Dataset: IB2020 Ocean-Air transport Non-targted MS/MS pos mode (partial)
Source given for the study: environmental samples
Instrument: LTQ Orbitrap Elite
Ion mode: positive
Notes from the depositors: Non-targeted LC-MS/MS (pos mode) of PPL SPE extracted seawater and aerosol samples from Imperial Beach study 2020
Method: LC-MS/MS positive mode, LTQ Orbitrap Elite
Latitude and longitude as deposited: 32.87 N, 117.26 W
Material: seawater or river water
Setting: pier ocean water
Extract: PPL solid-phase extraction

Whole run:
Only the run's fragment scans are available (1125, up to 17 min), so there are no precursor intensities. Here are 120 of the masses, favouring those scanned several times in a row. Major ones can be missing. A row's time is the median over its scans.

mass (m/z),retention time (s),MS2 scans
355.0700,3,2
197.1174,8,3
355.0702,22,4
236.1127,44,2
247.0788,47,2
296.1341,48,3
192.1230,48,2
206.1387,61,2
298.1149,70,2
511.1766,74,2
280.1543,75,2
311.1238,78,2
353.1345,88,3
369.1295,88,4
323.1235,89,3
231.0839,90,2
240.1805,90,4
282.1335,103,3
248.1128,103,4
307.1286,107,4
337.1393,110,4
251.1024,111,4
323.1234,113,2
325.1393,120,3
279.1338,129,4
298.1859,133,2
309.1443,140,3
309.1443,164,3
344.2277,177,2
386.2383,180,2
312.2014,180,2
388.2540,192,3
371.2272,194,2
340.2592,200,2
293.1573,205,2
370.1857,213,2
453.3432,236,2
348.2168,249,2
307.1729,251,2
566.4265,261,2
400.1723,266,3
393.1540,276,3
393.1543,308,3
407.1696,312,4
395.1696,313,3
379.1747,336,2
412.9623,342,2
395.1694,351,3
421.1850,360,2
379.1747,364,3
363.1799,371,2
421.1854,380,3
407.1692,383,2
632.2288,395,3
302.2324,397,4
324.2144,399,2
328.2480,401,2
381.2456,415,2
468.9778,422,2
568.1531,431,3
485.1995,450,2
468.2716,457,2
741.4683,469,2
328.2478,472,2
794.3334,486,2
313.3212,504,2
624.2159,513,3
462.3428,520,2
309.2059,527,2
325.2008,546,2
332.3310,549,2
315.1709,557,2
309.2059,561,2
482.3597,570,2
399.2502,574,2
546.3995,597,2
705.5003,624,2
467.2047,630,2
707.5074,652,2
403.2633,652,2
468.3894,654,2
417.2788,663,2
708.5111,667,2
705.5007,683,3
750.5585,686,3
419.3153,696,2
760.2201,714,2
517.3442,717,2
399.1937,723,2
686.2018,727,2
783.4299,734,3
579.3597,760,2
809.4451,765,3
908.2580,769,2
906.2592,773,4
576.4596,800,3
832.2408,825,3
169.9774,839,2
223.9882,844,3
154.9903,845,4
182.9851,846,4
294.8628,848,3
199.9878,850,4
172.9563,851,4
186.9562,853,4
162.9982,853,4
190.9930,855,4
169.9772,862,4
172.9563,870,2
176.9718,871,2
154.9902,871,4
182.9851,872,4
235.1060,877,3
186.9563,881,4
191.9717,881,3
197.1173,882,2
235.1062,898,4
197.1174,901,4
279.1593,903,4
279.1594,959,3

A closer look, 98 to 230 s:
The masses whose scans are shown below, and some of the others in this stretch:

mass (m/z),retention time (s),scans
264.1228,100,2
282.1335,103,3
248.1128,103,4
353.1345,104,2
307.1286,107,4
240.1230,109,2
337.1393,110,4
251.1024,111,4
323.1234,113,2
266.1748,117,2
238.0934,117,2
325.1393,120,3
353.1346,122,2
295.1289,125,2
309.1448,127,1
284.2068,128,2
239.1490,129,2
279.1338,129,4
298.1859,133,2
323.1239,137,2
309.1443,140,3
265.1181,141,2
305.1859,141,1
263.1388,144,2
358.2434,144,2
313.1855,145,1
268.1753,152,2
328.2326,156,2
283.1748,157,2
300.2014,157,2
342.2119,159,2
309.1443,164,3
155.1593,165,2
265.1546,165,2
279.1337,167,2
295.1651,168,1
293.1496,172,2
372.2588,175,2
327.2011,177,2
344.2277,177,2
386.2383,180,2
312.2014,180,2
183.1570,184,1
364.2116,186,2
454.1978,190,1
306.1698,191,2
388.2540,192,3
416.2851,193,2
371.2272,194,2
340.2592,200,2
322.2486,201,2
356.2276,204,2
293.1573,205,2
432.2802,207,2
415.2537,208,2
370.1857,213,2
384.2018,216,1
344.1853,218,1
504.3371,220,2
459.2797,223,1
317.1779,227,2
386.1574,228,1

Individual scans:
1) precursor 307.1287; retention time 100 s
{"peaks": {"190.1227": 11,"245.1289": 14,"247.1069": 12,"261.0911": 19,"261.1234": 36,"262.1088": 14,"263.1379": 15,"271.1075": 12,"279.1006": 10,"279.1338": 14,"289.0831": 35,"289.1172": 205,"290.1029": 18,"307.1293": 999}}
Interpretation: Composition C15H19N2O5+; not identified further.
Peak formulas, by exact mass: 190.1227 C12H16NO+ | 247.1069 C13H15N2O3+ loss of C2H4O2 | 263.1379 C14H19N2O3+ loss of CO2 | 271.1075 C15H15N2O3+ loss of 2 H2O | 279.1338 C14H19N2O4+ loss of CO | 289.1172 C15H17N2O4+ loss of H2O | 307.1293 C15H19N2O5+ (precursor)

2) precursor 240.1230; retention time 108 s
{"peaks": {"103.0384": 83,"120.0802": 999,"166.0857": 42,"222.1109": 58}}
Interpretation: Composition C12H18NO4+; not identified further.
Peak formulas, by exact mass: 103.0384 C4H7O3+ | 120.0802 C8H10N+ | 166.0857 C9H12NO2+ loss of C3H6O2 | 222.1109 C12H16NO3+ loss of H2O

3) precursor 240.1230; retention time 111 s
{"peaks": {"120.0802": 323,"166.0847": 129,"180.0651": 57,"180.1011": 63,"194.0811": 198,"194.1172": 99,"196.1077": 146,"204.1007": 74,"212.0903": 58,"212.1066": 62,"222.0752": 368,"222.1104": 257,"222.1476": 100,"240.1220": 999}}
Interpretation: Composition C12H18NO4+; not identified further. This ion alone may not settle the call.
Peak formulas, by exact mass: 120.0802 C8H10N+ | 166.0847 C9H12NO2+ loss of C3H6O2 | 180.0651 C9H10NO3+ loss of C3H8O | 180.1011 C10H14NO2+ loss of C2H4O2 | 194.0811 C10H12NO3+ loss of C2H6O | 194.1172 C11H16NO2+ loss of CH2O2 | 196.1077 C11H16O3+• | 204.1007 C12H14NO2+ loss of 2 H2O | 212.0903 C10H14NO4+ loss of C2H4 | 240.1220 C12H18NO4+ (precursor)

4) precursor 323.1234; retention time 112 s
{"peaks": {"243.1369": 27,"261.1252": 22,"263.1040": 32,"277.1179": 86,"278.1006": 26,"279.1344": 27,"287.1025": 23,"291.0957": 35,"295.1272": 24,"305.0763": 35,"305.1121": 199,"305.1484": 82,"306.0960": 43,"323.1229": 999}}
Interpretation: Composition C15H19N2O6+; not identified further.
Peak formulas, by exact mass: 277.1179 C14H17N2O4+ loss of CH2O2 | 278.1006 C14H16NO5+ loss of CH3NO | 291.0957 C14H15N2O5+ loss of CH4O | 295.1272 C14H19N2O5+ loss of CO | 305.1121 C15H17N2O5+ loss of H2O | 306.0960 C15H16NO6+ loss of NH3 | 323.1229 C15H19N2O6+ (precursor)

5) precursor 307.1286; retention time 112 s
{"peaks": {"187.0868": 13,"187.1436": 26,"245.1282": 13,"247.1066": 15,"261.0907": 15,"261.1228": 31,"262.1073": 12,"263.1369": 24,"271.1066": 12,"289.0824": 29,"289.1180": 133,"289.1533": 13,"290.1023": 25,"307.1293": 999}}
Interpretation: Composition C15H19N2O5+; not identified further.
Peak formulas, by exact mass: 187.0868 C11H11N2O+ | 245.1282 C14H17N2O2+ loss of CH2O3 | 247.1066 C13H15N2O3+ loss of C2H4O2 | 261.1228 C14H17N2O3+ loss of CH2O2 | 262.1073 C14H16NO4+ loss of CH3NO | 271.1066 C15H15N2O3+ loss of 2 H2O | 289.1180 C15H17N2O4+ loss of H2O | 307.1293 C15H19N2O5+ (precursor)

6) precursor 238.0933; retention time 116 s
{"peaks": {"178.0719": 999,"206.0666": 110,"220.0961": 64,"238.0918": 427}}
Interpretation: Best ion formula, uncertain: C9H12N5O3+.
Peak formulas, by exact mass: 178.0719 C7H8N5O+ loss of C2H4O2 | 206.0666 C8H8N5O2+ loss of CH4O | 238.0918 C9H12N5O3+ (precursor)
Candidates for C9H11N5O3 [M+H]+, with the chance of each: COC(=O)C(C)Nc1nc2nc[nH]c2c(=O)[nH]1 (in silico) (0.14) | not listed (0.86)

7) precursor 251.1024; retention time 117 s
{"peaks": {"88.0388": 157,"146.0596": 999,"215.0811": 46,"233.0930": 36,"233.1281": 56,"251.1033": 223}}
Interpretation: Ion C12H15N2O4+, likely [M+H]+ of C12H14N2O4; structure open.
Peak formulas, by exact mass: 88.0388 C3H6NO2+ | 146.0596 C9H8NO+ | 215.0811 C12H11N2O2+ loss of 2 H2O | 251.1033 C12H15N2O4+ (precursor)
Candidates for C12H14N2O4 [M+H]+, with the chance of each: COC(=O)C(N)CC1(O)C(=O)Nc2ccccc21 (in silico) (0.10) | not listed (0.90)

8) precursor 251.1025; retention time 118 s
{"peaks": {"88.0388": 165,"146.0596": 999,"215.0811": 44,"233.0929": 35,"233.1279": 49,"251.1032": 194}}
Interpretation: Ion C12H15N2O4+, likely [M+H]+ of C12H14N2O4; structure open.
Peak formulas, by exact mass: 88.0388 C3H6NO2+ | 146.0596 C9H8NO+ | 215.0811 C12H11N2O2+ loss of 2 H2O | 251.1032 C12H15N2O4+ (precursor)
Candidates for C12H14N2O4 [M+H]+, with the chance of each: COC(=O)C(N)CC1(O)C(=O)Nc2ccccc21 (in silico) (0.10) | not listed (0.90)

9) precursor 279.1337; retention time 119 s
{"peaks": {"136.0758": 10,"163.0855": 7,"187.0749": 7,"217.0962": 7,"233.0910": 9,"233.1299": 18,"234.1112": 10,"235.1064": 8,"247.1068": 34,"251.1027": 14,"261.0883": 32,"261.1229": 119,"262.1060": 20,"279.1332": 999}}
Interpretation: Composition C14H19N2O4+; not identified further.
Peak formulas, by exact mass: 136.0758 C8H10NO+ | 163.0855 C9H11N2O+ | 187.0749 C12H11O2+ loss of C2H8N2O2 | 217.0962 C12H13N2O2+ loss of C2H6O2 | 233.0910 C12H13N2O3+ loss of C2H6O | 234.1112 C13H16NO3+ loss of CH3NO | 235.1064 C12H15N2O3+ loss of C2H4O | 247.1068 C13H15N2O3+ loss of CH4O | 261.1229 C14H17N2O3+ loss of H2O | 262.1060 C14H16NO4+ loss of NH3 | 279.1332 C14H19N2O4+ (precursor)

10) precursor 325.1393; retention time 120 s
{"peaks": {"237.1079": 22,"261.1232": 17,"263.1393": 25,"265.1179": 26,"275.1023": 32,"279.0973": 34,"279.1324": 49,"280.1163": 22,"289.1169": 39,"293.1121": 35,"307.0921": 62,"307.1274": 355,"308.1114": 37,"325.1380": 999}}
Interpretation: Ion C15H21N2O6+, likely [M+H]+ of C15H20N2O6; structure open.
Peak formulas, by exact mass: 237.1079 C8H17N2O6+ loss of C7H4 | 261.1232 C14H17N2O3+ loss of CH2O2 + H2O | 265.1179 C13H17N2O4+ loss of C2H4O2 | 275.1023 C14H15N2O4+ | 279.0973 C13H15N2O5+ loss of C2H6O | 279.1324 C14H19N2O4+ loss of CH2O2 | 280.1163 C14H18NO5+ loss of CH3NO | 289.1169 C15H17N2O4+ loss of 2 H2O | 293.1121 C14H17N2O5+ loss of CH4O | 307.1274 C15H19N2O5+ loss of H2O | 308.1114 C15H18NO6+ loss of NH3 | 325.1380 C15H21N2O6+ (precursor)

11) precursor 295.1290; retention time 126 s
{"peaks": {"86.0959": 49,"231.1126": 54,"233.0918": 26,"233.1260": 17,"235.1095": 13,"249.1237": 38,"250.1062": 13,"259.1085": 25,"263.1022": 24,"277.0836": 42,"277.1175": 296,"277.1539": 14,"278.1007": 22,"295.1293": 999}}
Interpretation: Composition C14H19N2O5+; not identified further.
Peak formulas, by exact mass: 86.0959 C5H12N+ | 231.1126 C13H15N2O2+ loss of CH2O2 + H2O | 233.0918 C12H13N2O3+ loss of C2H6O2 | 250.1062 C13H16NO4+ loss of CH3NO | 263.1022 C13H15N2O4+ loss of CH4O | 277.1175 C14H17N2O4+ loss of H2O | 278.1007 C14H16NO5+ loss of NH3 | 295.1293 C14H19N2O5+ (precursor)

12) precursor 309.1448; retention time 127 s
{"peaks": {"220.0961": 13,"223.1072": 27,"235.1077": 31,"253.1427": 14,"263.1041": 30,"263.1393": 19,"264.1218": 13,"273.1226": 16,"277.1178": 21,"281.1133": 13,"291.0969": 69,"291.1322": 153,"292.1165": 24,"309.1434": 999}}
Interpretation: Composition C15H21N2O5+; not identified further.
Peak formulas, by exact mass: 220.0961 C12H14NO3+ loss of C3H7NO2 | 223.1072 C11H15N2O3+ loss of C4H6O2 | 235.1077 C12H15N2O3+ loss of C3H6O2 | 253.1427 C14H21O4+ loss of CN2O | 264.1218 C14H18NO4+ loss of CH3NO | 273.1226 C15H17N2O3+ loss of 2 H2O | 277.1178 C14H17N2O4+ loss of CH4O | 291.1322 C15H19N2O4+ loss of H2O | 292.1165 C15H18NO5+ loss of NH3 | 309.1434 C15H21N2O5+ (precursor)

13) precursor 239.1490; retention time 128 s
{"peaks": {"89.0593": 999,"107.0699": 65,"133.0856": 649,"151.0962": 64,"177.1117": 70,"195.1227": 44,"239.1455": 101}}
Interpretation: Composition C10H23O6+; not identified further. Likely class: Organooxygen compounds. Possibly formed in the source.
Peak formulas, by exact mass: 89.0593 C4H9O2+ | 107.0699 C4H11O3+ | 133.0856 C6H13O3+ | 151.0962 C6H15O4+ loss of C4H8O2 | 177.1117 C8H17O4+ loss of C2H6O2 | 195.1227 C8H19O5+ loss of C2H4O | 239.1455 C10H23O6+ (precursor)

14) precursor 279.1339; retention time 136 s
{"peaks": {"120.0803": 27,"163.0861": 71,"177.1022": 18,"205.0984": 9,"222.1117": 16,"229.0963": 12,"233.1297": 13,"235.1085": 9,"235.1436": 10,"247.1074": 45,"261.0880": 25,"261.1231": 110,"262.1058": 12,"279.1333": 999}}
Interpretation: Composition C14H19N2O4+; not identified further.
Peak formulas, by exact mass: 120.0803 C8H10N+ | 163.0861 C9H11N2O+ | 177.1022 C10H13N2O+ | 222.1117 C12H16NO3+ loss of C2H3NO | 229.0963 C13H13N2O2+ | 235.1436 C13H19N2O2+ loss of CO2 | 247.1074 C13H15N2O3+ loss of CH4O | 261.1231 C14H17N2O3+ loss of H2O | 262.1058 C14H16NO4+ loss of NH3 | 279.1333 C14H19N2O4+ (precursor)

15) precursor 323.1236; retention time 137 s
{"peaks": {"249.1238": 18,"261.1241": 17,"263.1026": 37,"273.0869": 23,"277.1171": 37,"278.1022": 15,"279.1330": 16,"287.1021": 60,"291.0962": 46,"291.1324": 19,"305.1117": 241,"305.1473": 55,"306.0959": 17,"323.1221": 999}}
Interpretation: Composition C15H19N2O6+; not identified further.
Peak formulas, by exact mass: 277.1171 C14H17N2O4+ loss of CH2O2 | 279.1330 C14H19N2O4+ loss of CO2 | 287.1021 C15H15N2O4+ loss of 2 H2O | 291.0962 C14H15N2O5+ loss of CH4O | 305.1117 C15H17N2O5+ loss of H2O | 306.0959 C15H16NO6+ loss of NH3 | 323.1221 C15H19N2O6+ (precursor)

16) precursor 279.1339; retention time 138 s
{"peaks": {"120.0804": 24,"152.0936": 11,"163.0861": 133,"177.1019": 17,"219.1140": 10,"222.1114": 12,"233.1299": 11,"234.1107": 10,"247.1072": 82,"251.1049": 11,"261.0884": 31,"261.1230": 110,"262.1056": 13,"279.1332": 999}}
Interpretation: Composition C14H19N2O4+; not identified further.
Peak formulas, by exact mass: 120.0804 C8H10N+ | 163.0861 C9H11N2O+ | 177.1019 C10H13N2O+ | 222.1114 C12H16NO3+ loss of C2H3NO | 234.1107 C13H16NO3+ loss of CH3NO | 247.1072 C13H15N2O3+ loss of CH4O | 261.1230 C14H17N2O3+ loss of H2O | 262.1056 C14H16NO4+ loss of NH3 | 279.1332 C14H19N2O4+ (precursor)

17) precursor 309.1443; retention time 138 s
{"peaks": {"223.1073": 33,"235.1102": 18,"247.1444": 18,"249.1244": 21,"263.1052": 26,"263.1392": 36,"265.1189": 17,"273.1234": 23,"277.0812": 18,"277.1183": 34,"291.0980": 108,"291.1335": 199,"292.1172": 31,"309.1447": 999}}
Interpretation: Composition C15H21N2O5+; not identified further.
Peak formulas, by exact mass: 223.1073 C11H15N2O3+ loss of C4H6O2 | 291.1335 C15H19N2O4+ loss of H2O | 292.1172 C15H18NO5+ loss of NH3 | 309.1447 C15H21N2O5+ (precursor)

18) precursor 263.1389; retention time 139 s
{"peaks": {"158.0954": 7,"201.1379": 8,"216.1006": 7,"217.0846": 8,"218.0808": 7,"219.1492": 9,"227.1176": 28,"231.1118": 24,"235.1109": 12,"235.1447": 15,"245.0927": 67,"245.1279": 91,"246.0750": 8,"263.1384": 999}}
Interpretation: Composition C14H19N2O3+; not identified further.
Peak formulas, by exact mass: 158.0954 C11H12N+ | 201.1379 C13H17N2+ loss of CH2O3 | 216.1006 C13H14NO2+ loss of CH5NO | 217.0846 C13H13O3+ loss of CH6N2 | 218.0808 C12H12NO3+ loss of C2H7N | 219.1492 C13H19N2O+ loss of CO2 | 227.1176 C14H15N2O+ loss of 2 H2O | 231.1118 C13H15N2O2+ loss of CH4O | 245.1279 C14H17N2O2+ loss of H2O | 263.1384 C14H19N2O3+ (precursor)

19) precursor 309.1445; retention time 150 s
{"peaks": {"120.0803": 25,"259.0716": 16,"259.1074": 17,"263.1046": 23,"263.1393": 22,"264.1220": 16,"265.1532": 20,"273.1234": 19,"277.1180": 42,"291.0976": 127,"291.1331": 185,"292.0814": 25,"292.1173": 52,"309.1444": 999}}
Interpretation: Composition C15H21N2O5+; not identified further.
Peak formulas, by exact mass: 120.0803 C8H10N+ | 259.1074 C14H15N2O3+ | 264.1220 C14H18NO4+ loss of CH3NO | 265.1532 C14H21N2O3+ loss of CO2 | 277.1180 C14H17N2O4+ loss of CH4O | 291.1331 C15H19N2O4+ loss of H2O | 292.1173 C15H18NO5+ loss of NH3 | 309.1444 C15H21N2O5+ (precursor)

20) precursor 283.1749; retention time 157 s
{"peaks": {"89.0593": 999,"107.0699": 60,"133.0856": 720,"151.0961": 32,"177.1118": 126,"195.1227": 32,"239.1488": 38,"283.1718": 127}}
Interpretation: Putatively Hexaethylene glycol (C12H26O7, [M+H]+): OCCOCCOCCOCCOCCOCCO. Compound class: Organic oxygen compounds > Organooxygen compounds.
Peak formulas, by exact mass: 89.0593 C4H9O2+ | 133.0856 C6H13O3+ | 151.0961 C6H15O4+ | 177.1118 C8H17O4+ | 195.1227 C8H19O5+ loss of C4H8O2 | 239.1488 C10H23O6+ loss of C2H4O | 283.1718 C12H27O7+ (precursor)

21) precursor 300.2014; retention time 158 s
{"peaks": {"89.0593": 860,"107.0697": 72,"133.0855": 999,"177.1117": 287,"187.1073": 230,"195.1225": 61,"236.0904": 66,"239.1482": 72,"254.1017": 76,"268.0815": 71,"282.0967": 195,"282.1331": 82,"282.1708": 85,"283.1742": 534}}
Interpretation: Appears at about the same time as scan 20, and the two masses fit one molecule, C12H26O7, as [M+H]+ there and [M+NH4]+ here. Best structure, with high confidence: Hexaethylene glycol, OCCOCCOCCOCCOCCOCCO (C12H26O7, [M+NH4]+). Likely class: Organooxygen compounds.
Peak formulas, by exact mass: 89.0593 C4H9O2+ | 107.0697 C4H11O3+ | 133.0855 C6H13O3+ | 195.1225 C8H19O5+ | 239.1482 C10H23O6+ loss of C2H7NO | 283.1742 C12H27O7+ loss of NH3
Candidates for C12H26O7 [M+NH4]+, with the chance of each: Hexaethylene glycol, OCCOCCOCCOCCOCCOCCO (0.91) | not listed (0.09)

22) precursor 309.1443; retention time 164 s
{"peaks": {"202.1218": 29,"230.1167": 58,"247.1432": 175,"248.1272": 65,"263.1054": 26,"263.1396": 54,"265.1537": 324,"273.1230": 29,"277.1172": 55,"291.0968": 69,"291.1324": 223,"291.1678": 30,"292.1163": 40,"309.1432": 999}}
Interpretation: Composition C15H21N2O5+; not identified further.
Peak formulas, by exact mass: 202.1218 C13H16NO+ | 230.1167 C14H16NO2+ loss of CH5NO3 | 247.1432 C14H19N2O2+ loss of CH2O3 | 248.1272 C14H18NO3+ loss of CH3NO2 | 265.1537 C14H21N2O3+ loss of CO2 | 273.1230 C15H17N2O3+ loss of 2 H2O | 277.1172 C14H17N2O4+ loss of CH4O | 291.1324 C15H19N2O4+ loss of H2O | 292.1163 C15H18NO5+ loss of NH3 | 309.1432 C15H21N2O5+ (precursor)

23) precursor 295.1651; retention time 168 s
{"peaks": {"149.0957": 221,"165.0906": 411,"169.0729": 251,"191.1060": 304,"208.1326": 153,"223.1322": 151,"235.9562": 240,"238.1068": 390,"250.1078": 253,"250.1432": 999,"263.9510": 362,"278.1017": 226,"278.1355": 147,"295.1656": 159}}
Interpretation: Likely calcium adduct ion: CaC11H29NO5+.

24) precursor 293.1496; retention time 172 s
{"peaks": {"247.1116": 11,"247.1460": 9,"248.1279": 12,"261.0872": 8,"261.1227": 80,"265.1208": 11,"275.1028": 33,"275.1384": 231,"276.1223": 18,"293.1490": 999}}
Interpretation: Composition C15H21N2O4+; not identified further.
Peak formulas, by exact mass: 248.1279 C14H18NO3+ loss of CH3NO | 261.1227 C14H17N2O3+ loss of CH4O | 275.1384 C15H19N2O3+ loss of H2O | 276.1223 C15H18NO4+ loss of NH3 | 293.1490 C15H21N2O4+ (precursor)

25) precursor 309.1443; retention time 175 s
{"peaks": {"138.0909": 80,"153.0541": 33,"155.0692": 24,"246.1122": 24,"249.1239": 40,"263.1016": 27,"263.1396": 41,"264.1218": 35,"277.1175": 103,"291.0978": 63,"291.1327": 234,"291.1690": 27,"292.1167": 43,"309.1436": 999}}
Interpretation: Composition C15H21N2O5+; not identified further.
Peak formulas, by exact mass: 138.0909 C8H12NO+ | 153.0541 C8H9O3+ | 155.0692 C8H11O3+ | 246.1122 C14H16NO3+ loss of CH5NO2 | 263.1016 C13H15N2O4+ loss of C2H6O | 264.1218 C14H18NO4+ loss of CH3NO | 277.1175 C14H17N2O4+ loss of CH4O | 291.1327 C15H19N2O4+ loss of H2O | 292.1167 C15H18NO5+ loss of NH3 | 309.1436 C15H21N2O5+ (precursor)

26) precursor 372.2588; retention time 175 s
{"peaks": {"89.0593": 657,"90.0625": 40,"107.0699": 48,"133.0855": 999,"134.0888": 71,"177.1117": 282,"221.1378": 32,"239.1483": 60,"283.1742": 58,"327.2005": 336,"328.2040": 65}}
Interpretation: Ion C16H38NO8+, likely [M+NH4]+ of C16H34O8; structure open. Likely class: Organooxygen compounds.
Peak formulas, by exact mass: 89.0593 C4H9O2+ | 107.0699 C4H11O3+ | 133.0855 C6H13O3+ | 177.1117 C8H17O4+ | 239.1483 C10H23O6+ | 283.1742 C12H27O7+ loss of C4H11NO | 327.2005 C14H31O8+ loss of C2H7N

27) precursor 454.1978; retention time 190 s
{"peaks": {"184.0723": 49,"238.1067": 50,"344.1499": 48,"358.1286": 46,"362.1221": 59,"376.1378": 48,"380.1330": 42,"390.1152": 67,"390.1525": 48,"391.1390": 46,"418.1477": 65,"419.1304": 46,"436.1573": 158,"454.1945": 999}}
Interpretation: Not annotated.

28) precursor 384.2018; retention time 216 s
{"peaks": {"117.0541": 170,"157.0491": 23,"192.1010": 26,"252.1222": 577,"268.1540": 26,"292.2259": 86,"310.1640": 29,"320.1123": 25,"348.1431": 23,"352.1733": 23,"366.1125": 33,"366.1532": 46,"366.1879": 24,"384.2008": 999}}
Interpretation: Composition C19H30NO7+; not identified further. This scan alone may not settle the call.
Peak formulas, by exact mass: 117.0541 C5H9O3+ | 192.1010 C11H14NO2+ | 252.1222 C13H18NO4+ | 268.1540 C14H22NO4+ | 310.1640 C16H24NO5+ loss of C3H6O2 | 384.2008 C19H30NO7+ (precursor)

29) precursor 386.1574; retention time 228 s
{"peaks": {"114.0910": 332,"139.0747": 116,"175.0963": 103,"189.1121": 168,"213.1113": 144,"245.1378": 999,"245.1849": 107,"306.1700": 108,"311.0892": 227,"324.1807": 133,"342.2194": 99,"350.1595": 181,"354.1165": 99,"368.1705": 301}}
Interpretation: Losses from the precursor: C2H8NO4P to 245.1378. Low-mass fragments fit 139.0747 C8H11O2+, 114.0910 C6H12NO+.

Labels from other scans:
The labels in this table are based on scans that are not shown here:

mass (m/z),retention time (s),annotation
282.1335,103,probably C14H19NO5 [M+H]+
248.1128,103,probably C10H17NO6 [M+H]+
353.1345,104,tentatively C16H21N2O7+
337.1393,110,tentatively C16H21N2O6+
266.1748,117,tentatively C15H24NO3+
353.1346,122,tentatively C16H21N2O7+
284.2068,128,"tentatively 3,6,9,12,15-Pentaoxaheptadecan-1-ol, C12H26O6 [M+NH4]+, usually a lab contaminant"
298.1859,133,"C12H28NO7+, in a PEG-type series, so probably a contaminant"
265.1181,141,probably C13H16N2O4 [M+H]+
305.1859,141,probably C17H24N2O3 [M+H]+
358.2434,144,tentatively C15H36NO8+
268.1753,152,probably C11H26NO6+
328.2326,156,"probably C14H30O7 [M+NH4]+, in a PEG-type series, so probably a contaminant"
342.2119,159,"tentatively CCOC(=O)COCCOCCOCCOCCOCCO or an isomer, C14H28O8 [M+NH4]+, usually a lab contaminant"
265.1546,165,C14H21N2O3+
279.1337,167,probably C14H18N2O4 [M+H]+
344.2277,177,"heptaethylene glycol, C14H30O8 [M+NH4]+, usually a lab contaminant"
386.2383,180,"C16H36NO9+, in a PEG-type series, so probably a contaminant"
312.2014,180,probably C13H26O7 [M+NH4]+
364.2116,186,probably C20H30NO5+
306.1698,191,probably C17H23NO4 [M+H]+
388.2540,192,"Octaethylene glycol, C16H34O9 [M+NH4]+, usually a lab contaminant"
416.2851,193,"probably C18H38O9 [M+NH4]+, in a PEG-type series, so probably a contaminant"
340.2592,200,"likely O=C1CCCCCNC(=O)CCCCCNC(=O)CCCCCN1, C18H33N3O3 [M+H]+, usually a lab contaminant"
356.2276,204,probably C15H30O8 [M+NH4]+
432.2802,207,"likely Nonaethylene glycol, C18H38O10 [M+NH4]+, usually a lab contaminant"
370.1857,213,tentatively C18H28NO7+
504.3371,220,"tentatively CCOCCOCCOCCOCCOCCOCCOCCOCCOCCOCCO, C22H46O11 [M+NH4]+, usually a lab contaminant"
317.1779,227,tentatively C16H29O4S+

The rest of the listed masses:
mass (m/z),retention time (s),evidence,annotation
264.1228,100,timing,probably [M+H-H2O]+ of the molecule that gives 282.1335 (C14H19NO5)
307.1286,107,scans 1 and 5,C15H19N2O5+
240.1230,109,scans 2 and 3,C12H18NO4+
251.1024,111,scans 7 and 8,probably C12H14N2O4 [M+H]+
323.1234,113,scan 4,C15H19N2O6+
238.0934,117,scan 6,tentatively C9H12N5O3+
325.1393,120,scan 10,probably C15H20N2O6 [M+H]+
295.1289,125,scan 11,C14H19N2O5+
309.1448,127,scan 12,C15H21N2O5+
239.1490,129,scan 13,"C10H23O6+, in a PEG-type series, so probably a contaminant"
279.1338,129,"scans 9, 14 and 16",C14H19N2O4+
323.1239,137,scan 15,C15H19N2O6+
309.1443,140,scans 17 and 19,C15H21N2O5+
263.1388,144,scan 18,C14H19N2O3+
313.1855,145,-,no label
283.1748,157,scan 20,"putatively Hexaethylene glycol, C12H26O7 [M+H]+, usually a lab contaminant"
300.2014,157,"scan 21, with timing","probably [M+NH4]+ of the molecule that gives 283.1748 (putatively Hexaethylene glycol), usually a lab contaminant"
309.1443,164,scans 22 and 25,C15H21N2O5+
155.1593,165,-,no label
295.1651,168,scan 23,probably a calcium adduct ion
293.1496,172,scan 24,C15H21N2O4+
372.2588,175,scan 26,"probably C16H34O8 [M+NH4]+, in a PEG-type series, so probably a contaminant"
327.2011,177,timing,"probably [M+H]+ of the molecule that gives 344.2277 (heptaethylene glycol), usually a lab contaminant"
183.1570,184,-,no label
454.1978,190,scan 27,no label
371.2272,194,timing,"probably [M+H]+ of the molecule that gives 388.2540 (Octaethylene glycol), usually a lab contaminant"
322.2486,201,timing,"probably [M+H-H2O]+ of the molecule that gives 340.2592 (likely O=C1CCCCCNC(=O)CCCCCNC(=O)CCCCCN1), usually a lab contaminant"
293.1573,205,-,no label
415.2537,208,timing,"probably [M+H]+ of the molecule that gives 432.2802 (likely Nonaethylene glycol), usually a lab contaminant"
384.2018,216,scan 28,probably C19H30NO7+
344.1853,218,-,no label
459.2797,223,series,"probably an ethoxylated polymer, in a series 44.026 Da apart in neutral mass"
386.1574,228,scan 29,no label

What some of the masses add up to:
- At 103 s, 2 masses probably come from one molecule, C14H19NO5: 282.1335 [M+H]+ and 264.1228 [M+H-H2O]+.
- At 157 s, 2 masses probably come from one molecule, putatively Hexaethylene glycol (C12H26O7), usually a lab contaminant: 283.1748 [M+H]+ and 300.2014 [M+NH4]+.
- At 177 s, 2 masses probably come from one molecule, heptaethylene glycol (C14H30O8), usually a lab contaminant: 344.2277 [M+NH4]+ and 327.2011 [M+H]+.
- At 192 s, 2 masses probably come from one molecule, Octaethylene glycol (C16H34O9), usually a lab contaminant: 388.2540 [M+NH4]+ and 371.2272 [M+H]+.
- At 200 s, 2 masses probably come from one molecule, likely O=C1CCCCCNC(=O)CCCCCNC(=O)CCCCCN1 (C18H33N3O3), usually a lab contaminant: 340.2592 [M+H]+ and 322.2486 [M+H-H2O]+.
- At 207 s, 2 masses probably come from one molecule, likely Nonaethylene glycol (C18H38O10), usually a lab contaminant: 432.2802 [M+NH4]+ and 415.2537 [M+H]+.